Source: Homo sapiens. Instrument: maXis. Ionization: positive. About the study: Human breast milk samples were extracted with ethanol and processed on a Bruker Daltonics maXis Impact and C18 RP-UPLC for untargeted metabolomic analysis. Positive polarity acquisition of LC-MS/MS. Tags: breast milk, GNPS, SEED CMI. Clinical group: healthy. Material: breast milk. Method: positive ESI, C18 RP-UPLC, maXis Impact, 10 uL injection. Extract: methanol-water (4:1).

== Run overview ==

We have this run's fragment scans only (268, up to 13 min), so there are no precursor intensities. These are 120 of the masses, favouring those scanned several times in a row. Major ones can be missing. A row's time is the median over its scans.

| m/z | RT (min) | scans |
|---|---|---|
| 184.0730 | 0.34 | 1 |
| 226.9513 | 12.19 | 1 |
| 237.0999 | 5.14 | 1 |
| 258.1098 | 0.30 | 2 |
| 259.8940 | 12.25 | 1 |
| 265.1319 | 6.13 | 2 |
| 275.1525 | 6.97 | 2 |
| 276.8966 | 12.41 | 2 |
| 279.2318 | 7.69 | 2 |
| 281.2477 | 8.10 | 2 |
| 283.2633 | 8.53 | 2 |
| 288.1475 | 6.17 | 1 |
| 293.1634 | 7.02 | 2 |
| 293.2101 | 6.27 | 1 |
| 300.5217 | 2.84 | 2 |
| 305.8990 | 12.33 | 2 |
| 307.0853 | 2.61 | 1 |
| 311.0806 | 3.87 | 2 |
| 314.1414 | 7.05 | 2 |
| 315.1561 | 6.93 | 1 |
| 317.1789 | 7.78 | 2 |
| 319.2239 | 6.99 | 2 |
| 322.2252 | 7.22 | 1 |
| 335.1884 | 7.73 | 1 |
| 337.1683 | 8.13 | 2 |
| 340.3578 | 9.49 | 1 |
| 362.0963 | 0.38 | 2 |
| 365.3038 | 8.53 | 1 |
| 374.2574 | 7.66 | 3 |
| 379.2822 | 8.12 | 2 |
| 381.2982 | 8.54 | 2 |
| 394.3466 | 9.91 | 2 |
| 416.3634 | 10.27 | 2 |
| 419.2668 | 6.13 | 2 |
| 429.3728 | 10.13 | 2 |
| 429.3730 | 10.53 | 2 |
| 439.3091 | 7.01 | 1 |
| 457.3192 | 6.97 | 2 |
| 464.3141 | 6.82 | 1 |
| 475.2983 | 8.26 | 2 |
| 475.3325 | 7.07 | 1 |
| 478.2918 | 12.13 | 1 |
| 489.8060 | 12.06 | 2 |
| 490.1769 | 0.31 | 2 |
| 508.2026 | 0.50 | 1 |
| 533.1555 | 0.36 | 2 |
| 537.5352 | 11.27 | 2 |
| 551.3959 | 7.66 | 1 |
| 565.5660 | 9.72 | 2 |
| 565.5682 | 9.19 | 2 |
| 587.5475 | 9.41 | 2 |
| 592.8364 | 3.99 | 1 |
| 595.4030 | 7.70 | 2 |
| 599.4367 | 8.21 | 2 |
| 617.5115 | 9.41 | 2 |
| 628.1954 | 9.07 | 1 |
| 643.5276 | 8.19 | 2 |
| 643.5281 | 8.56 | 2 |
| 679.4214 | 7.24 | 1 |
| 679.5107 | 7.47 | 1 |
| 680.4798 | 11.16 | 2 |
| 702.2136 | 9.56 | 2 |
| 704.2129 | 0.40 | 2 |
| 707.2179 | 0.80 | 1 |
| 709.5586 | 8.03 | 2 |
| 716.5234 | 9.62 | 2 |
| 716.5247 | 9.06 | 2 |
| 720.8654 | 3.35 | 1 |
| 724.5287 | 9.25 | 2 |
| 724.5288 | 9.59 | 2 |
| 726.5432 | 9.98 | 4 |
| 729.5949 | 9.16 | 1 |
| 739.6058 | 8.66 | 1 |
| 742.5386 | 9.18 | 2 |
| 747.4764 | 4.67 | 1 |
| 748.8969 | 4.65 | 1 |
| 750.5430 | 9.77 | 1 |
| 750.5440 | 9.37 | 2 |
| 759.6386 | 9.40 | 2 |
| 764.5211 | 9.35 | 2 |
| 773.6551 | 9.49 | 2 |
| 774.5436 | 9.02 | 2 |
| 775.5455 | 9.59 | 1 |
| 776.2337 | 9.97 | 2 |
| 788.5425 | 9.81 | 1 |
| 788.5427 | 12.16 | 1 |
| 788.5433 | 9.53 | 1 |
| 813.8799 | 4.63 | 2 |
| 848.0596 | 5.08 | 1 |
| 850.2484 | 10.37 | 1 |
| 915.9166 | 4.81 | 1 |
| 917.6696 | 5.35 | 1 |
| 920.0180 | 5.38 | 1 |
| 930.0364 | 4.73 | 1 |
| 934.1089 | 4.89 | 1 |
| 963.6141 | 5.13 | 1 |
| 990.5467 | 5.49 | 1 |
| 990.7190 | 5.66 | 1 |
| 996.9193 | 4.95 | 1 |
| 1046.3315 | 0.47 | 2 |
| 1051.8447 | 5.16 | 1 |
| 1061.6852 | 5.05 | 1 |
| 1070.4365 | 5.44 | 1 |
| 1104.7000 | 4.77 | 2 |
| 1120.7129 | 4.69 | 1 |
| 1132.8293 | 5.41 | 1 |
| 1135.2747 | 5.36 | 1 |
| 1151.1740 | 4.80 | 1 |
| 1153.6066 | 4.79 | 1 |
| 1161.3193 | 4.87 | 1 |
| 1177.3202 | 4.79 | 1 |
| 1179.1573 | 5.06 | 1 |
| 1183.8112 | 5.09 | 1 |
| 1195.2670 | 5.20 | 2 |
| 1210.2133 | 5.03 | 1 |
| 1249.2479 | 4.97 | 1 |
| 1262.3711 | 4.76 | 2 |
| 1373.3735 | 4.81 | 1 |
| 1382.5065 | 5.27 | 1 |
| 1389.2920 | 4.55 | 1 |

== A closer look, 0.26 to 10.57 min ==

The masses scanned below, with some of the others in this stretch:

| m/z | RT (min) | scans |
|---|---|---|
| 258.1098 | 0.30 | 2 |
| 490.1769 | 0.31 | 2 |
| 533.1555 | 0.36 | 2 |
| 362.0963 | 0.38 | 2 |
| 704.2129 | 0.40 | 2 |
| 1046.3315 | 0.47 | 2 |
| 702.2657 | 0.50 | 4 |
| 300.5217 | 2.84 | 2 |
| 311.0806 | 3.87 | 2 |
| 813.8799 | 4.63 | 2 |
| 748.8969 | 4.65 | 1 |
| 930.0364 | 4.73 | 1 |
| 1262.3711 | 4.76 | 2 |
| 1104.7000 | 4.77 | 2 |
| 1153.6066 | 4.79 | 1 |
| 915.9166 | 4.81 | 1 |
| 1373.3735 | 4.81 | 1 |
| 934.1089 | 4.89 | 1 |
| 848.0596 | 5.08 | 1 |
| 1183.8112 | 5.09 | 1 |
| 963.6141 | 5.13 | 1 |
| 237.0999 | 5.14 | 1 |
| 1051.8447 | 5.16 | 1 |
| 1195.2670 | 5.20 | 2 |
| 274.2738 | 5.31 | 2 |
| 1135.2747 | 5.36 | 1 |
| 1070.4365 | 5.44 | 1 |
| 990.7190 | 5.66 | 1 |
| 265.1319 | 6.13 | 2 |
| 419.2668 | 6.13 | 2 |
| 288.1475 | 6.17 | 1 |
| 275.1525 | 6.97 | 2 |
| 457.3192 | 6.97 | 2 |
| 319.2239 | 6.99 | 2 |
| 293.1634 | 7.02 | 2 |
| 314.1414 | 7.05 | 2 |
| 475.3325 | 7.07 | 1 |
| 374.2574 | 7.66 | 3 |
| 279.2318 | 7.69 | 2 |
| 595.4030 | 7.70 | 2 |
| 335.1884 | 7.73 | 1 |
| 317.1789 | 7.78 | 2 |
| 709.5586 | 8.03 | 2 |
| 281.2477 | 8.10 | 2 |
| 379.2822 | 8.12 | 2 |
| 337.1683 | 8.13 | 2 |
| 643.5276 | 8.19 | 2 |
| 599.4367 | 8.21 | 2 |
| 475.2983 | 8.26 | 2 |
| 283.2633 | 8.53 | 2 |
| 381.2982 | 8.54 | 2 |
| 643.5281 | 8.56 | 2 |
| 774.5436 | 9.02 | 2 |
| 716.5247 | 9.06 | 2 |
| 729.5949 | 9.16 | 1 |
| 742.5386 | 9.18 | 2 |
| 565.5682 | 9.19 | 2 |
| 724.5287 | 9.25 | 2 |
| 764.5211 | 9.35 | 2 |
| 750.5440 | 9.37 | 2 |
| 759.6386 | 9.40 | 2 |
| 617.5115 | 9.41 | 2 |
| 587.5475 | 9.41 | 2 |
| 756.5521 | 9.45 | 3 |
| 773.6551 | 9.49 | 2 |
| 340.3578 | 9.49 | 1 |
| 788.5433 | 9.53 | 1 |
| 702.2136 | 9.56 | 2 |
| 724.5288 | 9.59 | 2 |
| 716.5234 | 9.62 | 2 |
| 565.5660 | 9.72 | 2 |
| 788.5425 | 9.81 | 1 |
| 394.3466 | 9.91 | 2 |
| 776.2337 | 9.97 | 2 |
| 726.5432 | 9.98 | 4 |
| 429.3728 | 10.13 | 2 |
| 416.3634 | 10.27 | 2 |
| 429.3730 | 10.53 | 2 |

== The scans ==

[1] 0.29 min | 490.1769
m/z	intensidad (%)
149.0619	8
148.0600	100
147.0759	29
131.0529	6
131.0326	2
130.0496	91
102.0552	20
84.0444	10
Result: Likely magnesium adduct ion: MgC17H30N4O11+.

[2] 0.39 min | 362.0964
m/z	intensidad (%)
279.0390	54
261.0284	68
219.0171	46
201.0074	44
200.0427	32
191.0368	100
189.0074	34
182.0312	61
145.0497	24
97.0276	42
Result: Precursor loses C6H10O5 to 200.0427.

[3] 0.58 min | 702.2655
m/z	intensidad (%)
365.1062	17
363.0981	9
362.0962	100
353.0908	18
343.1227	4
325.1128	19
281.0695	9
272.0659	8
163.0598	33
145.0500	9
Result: Ion formula probably C24H48NO22+. This ion alone may not settle the call.

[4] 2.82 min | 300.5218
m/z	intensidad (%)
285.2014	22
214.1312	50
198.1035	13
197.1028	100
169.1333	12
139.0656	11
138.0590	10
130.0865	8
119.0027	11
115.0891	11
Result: Unassigned.

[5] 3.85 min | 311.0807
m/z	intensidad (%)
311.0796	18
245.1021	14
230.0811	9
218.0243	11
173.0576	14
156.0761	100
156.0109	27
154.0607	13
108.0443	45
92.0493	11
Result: Likely Sulfadimethoxine, COc1cc(NS(=O)(=O)c2ccc(N)cc2)nc(OC)n1 (C12H14N4O4S, [M+H]+). Likely class: Benzene and substituted derivatives.
Structure candidates for C12H14N4O4S [M+H]+, most likely first:
- Sulfadimethoxine, COc1cc(NS(=O)(=O)c2ccc(N)cc2)nc(OC)n1, p=0.79
- sulphamoprine, COc1cc(OC)nc(NS(=O)(=O)c2ccc(N)cc2)n1, p=0.09
- Sulfadoxine, COc1ncnc(NS(=O)(=O)c2ccc(N)cc2)c1OC, p=0.05
- none of these, p=0.07
Peaks:
- 92.0493 C6H6N+ (piece *c1ccc(N)cc1)
- 108.0443 C6H6NO+
- 154.0607 C6H8N3O2+ (piece *Nc1cc(OC)nc(OC)n1)
- 156.0109 C6H6NO2S+ (piece *S(=O)(=O)c1ccc(N)cc1)
- 156.0761 C6H10N3O2+ (piece *Nc1cc(OC)nc(OC)n1)
- 173.0576 C9H7N3O+•
- 218.0243 C9H6N4OS+•
- 245.1021 C12H13N4O2+ (loss of H2O2S)
- 311.0796 C12H15N4O4S+ (precursor)

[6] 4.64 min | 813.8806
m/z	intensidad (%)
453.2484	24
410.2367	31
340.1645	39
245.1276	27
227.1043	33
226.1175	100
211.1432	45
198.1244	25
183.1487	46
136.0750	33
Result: No confident match or formula.

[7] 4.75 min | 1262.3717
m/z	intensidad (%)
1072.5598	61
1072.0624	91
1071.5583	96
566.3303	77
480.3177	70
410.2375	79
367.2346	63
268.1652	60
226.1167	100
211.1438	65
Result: No confident match or formula.

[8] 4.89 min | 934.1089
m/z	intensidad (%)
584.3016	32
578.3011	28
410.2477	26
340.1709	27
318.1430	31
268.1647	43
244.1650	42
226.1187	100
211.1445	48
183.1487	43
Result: Unknown.

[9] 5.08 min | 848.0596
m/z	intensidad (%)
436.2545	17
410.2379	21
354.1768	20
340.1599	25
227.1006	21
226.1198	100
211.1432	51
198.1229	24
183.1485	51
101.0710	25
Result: By mass alone: 101.0710 C4H9N2O+.

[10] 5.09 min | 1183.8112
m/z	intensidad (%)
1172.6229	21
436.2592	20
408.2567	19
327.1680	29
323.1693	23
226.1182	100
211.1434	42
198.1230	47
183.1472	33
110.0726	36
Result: Ion formula probably C62H107N10O12+. This ion alone may not settle the call.
Peaks:
- 198.1230 C9H16N3O2+
- 211.1434 C11H19N2O2+
- 226.1182 C10H16N3O3+
- 327.1680 C15H19N8O+
- 436.2592 C26H34N3O3+

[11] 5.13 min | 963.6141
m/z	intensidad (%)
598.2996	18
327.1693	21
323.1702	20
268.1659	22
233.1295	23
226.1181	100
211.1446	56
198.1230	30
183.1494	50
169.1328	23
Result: Not annotated.

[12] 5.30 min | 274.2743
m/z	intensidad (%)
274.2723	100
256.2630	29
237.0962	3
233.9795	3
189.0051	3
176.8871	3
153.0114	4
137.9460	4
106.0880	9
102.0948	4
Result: Composition C16H36NO2+; not identified further.

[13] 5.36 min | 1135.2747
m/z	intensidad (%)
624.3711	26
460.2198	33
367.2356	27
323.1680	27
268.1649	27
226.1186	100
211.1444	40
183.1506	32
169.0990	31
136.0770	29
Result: Unassigned.

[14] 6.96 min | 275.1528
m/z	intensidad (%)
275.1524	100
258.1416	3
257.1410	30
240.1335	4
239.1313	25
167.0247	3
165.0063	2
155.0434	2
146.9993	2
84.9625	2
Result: Precursor loses H2O to 257.1410, 2 H2O to 239.1313.

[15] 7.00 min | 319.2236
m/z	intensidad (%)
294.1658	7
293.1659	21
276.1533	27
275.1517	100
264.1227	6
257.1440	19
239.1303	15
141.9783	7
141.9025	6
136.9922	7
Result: Ion formula probably C18H32NaO3+. This ion alone may not settle the call. Some main peaks are unassigned, so the spectrum may be mixed.

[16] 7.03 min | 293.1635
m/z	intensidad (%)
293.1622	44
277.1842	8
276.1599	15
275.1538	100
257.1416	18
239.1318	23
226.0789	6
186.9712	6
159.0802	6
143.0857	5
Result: Precursor loses H2O to 275.1538. Candidate ion formulas, none certain: C19H21N2O+, score 0.69. The first would be C19H20N2O as [M+H]+. Assuming C19H21N2O+: assigned product ions: 275.1538 C19H19N2+, 159.0802 C11H11O+, 143.0857 C11H11+.

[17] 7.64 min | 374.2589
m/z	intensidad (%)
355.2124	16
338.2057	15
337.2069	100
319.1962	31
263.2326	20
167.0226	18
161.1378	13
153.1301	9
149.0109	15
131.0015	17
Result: No annotation.

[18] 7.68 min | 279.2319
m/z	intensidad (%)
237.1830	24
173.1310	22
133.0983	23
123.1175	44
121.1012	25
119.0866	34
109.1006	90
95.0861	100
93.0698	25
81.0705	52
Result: Probably FA 18:3, C18H30O2, as [M+H]+.
Peaks:
- 81.0705 C6H9+
- 93.0698 C7H9+
- 95.0861 C7H11+
- 109.1006 C8H13+
- 121.1012 C9H13+
- 123.1175 C9H15+

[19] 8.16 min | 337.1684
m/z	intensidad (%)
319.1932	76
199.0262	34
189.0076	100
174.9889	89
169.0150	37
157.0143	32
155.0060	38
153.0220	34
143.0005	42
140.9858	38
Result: Reads as metal adduct ion. A better scan would help confirm this.

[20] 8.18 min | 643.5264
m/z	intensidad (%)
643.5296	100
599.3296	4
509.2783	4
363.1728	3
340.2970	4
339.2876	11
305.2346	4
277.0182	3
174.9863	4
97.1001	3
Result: Candidate ion formulas, none certain: C36H71N2O7+, score 0.10.

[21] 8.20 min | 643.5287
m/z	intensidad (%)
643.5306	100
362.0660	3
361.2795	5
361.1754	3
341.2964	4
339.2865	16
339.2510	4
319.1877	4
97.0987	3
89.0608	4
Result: Ion formula probably C41H71O5+.

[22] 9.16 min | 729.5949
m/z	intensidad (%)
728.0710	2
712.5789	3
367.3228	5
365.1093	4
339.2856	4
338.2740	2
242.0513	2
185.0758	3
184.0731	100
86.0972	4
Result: Probably SM 36:2;O2, C41H81N2O6P, as [M+H]+. A better scan would help confirm this.
Peaks:
- 184.0731 C5H15NO4P+

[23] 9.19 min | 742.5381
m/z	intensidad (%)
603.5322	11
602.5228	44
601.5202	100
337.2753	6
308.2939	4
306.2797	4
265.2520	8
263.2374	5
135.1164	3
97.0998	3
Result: PE 36:3, C41H76NO8P, [M+H]+; phosphatidylethanolamine by its class-specific fragments. Only the total of carbons and double bonds is known.
Peaks:
- 263.2374 C18H31O+
- 265.2520 C18H33O+
- 306.2797 C20H36NO+
- 601.5202 C39H69O4+
- 603.5322 C39H71O4+

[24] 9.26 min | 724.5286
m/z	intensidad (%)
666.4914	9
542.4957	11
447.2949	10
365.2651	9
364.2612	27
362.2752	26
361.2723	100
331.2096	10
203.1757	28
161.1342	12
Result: Composition C41H75NO7P+; not identified further. Likely class: Glycerophospholipids.
Peaks:
- 361.2723 C23H37O3+

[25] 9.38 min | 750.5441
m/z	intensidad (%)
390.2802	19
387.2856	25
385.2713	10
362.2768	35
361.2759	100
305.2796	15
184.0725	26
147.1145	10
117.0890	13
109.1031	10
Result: Composition C43H77NO7P+; not identified further. Likely class: Glycerophospholipids.
Peaks:
- 184.0725 C5H15NO4P+
- 361.2759 C26H35N+•
- 390.2802 C27H36NO+

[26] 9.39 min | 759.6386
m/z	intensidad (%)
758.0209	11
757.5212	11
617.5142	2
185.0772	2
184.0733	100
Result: [M+H]+ of SM 38:1;O2, C43H87N2O6P (rule-based lipid annotation).
Peaks:
- 184.0733 C5H15NO4P+

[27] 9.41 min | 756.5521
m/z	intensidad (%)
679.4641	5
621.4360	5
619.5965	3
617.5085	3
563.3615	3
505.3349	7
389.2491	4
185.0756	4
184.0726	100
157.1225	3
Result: Lipid: PC 34:3 (C42H78NO8P, [M+H]+). Sum composition; the individual chains are not resolved.
Peaks:
- 184.0726 C5H15NO4P+

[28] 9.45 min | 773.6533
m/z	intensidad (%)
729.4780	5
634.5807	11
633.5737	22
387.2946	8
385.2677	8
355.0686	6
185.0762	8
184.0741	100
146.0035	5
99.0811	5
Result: SM 39:1;O2, C44H89N2O6P, [M+H]+; sphingomyelin by its class-specific fragments.
Peaks:
- 99.0811 C6H11O+

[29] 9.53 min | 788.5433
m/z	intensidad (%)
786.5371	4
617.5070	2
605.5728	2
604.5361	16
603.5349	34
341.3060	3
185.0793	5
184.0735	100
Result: Lipid: PS 36:2 (C42H78NO10P, [M+H]+). Sum composition; the individual chains are not resolved.
Peaks:
- 603.5349 C39H71O4+

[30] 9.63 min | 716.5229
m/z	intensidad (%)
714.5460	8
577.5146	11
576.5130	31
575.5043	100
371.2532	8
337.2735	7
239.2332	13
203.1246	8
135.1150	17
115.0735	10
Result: phosphatidylethanolamine; PE 34:2; C39H74NO8P; [M+H]+.
Peaks:
- 337.2735 C21H37O3+
- 371.2532 C17H40O6P+
- 575.5043 C37H67O4+
- 576.5130 C33H71NO4P+

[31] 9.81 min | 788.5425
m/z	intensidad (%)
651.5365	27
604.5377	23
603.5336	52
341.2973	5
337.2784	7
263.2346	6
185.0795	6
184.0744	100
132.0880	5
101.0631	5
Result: Level 3: PS 36:2 | C42H78NO10P | [M+H]+. Only the total of carbons and double bonds is known.
Peaks:
- 603.5336 C39H71O4+

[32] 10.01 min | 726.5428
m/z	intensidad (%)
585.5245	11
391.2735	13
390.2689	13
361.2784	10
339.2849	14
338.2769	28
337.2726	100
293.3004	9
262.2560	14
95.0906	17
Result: Composition C41H77NO7P+; not identified further. Likely class: Glycerophospholipids.
Peaks:
- 337.2726 C21H37O3+
- 585.5245 C39H69O3+

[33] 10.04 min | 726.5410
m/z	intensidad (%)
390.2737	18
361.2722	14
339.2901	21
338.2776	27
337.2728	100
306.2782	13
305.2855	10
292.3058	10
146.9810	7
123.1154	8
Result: Ion C41H77NO7P+, likely [M+H]+ of C41H76NO7P; structure open. Likely class: Glycerophospholipids.
Peaks:
- 306.2782 C20H36NO+
- 337.2728 C21H37O3+
- 339.2901 C21H39O3+
- 361.2722 C23H37O3+

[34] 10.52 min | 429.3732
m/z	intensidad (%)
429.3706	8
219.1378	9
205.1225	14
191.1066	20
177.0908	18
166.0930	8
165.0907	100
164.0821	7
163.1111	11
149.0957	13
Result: Composition C29H49O2+; not identified further. Likely class: Prenol lipids.
Peaks:
- 149.0957 C10H13O+
- 163.1111 C11H15O+
- 165.0907 C10H13O2+
- 177.0908 C11H13O2+
- 191.1066 C12H15O2+
- 205.1225 C13H17O2+
- 219.1378 C14H19O2+
- 429.3706 C29H49O2+ (precursor)

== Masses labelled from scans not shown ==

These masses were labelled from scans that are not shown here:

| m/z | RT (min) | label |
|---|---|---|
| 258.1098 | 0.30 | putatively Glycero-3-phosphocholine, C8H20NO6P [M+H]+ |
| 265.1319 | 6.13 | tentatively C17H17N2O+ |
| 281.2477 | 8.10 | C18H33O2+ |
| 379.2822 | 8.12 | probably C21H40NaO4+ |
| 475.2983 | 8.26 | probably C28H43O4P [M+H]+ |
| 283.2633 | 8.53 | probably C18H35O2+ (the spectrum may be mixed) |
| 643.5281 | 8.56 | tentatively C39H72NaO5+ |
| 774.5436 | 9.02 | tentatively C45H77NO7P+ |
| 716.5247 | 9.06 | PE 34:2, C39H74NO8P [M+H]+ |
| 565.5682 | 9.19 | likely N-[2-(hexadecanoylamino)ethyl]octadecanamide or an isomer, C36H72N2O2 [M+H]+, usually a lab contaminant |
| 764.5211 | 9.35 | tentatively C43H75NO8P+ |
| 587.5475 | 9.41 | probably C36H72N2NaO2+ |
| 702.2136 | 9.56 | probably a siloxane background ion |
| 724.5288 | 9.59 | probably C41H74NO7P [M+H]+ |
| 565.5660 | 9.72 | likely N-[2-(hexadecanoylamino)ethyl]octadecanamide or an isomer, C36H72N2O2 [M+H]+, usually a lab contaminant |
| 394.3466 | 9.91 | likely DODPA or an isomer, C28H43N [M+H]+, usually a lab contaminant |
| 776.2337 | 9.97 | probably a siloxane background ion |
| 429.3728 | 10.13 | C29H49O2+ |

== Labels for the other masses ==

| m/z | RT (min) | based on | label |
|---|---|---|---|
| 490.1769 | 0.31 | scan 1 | probably a magnesium adduct ion |
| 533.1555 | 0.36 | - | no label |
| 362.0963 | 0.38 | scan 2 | no label |
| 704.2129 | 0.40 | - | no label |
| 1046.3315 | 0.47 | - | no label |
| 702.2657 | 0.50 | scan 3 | tentatively C24H48NO22+ |
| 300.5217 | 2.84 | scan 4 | no label |
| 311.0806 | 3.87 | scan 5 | likely Sulfadimethoxine, C12H14N4O4S [M+H]+, often an added standard |
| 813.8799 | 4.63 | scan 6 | no label |
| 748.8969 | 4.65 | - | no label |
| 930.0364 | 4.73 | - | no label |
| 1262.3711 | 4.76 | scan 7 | no label |
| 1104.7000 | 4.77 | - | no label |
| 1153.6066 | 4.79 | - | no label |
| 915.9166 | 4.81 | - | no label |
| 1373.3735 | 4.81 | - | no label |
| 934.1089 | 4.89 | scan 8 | no label |
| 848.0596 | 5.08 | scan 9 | no label |
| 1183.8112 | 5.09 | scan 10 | tentatively C62H107N10O12+ |
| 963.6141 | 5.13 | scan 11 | no label |
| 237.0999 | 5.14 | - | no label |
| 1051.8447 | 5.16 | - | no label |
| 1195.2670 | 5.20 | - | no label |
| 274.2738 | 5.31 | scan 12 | probably C16H36NO2+ |
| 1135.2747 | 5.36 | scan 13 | no label |
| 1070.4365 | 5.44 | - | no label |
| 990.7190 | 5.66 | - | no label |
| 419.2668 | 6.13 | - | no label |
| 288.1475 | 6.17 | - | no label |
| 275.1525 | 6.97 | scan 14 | no label |
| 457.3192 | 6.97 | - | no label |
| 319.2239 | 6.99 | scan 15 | tentatively C18H32NaO3+ (the spectrum may be mixed) |
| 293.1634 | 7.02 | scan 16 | no label |
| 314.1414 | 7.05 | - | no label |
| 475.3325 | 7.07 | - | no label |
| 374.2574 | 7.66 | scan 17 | no label |
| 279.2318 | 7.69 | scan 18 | likely FA 18:3, C18H30O2 [M+H]+ |
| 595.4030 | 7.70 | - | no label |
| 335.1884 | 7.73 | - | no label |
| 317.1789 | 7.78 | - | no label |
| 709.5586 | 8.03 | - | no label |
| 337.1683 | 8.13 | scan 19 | probably a metal adduct ion |
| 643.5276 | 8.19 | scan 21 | tentatively C41H71O5+ |
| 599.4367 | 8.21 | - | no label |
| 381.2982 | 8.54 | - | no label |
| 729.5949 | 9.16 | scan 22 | likely SM 36:2;O2, C41H81N2O6P [M+H]+ |
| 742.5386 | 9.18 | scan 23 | PE 36:3, C41H76NO8P [M+H]+ |
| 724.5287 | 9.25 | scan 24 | C41H75NO7P+ |
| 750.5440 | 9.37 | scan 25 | C43H77NO7P+ |
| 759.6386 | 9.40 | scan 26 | SM 38:1;O2, C43H87N2O6P [M+H]+ |
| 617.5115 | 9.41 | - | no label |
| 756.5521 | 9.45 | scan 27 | PC 34:3, C42H78NO8P [M+H]+ |
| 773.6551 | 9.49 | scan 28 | SM 39:1;O2, C44H89N2O6P [M+H]+ |
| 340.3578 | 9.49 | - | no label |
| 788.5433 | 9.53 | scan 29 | PS 36:2, C42H78NO10P [M+H]+ |
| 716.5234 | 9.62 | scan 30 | PE 34:2, C39H74NO8P [M+H]+ |
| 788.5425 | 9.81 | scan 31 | PS 36:2, C42H78NO10P [M+H]+ |
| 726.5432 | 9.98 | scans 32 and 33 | probably C41H76NO7P [M+H]+ |
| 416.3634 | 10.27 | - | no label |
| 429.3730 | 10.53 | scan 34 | C29H49O2+ |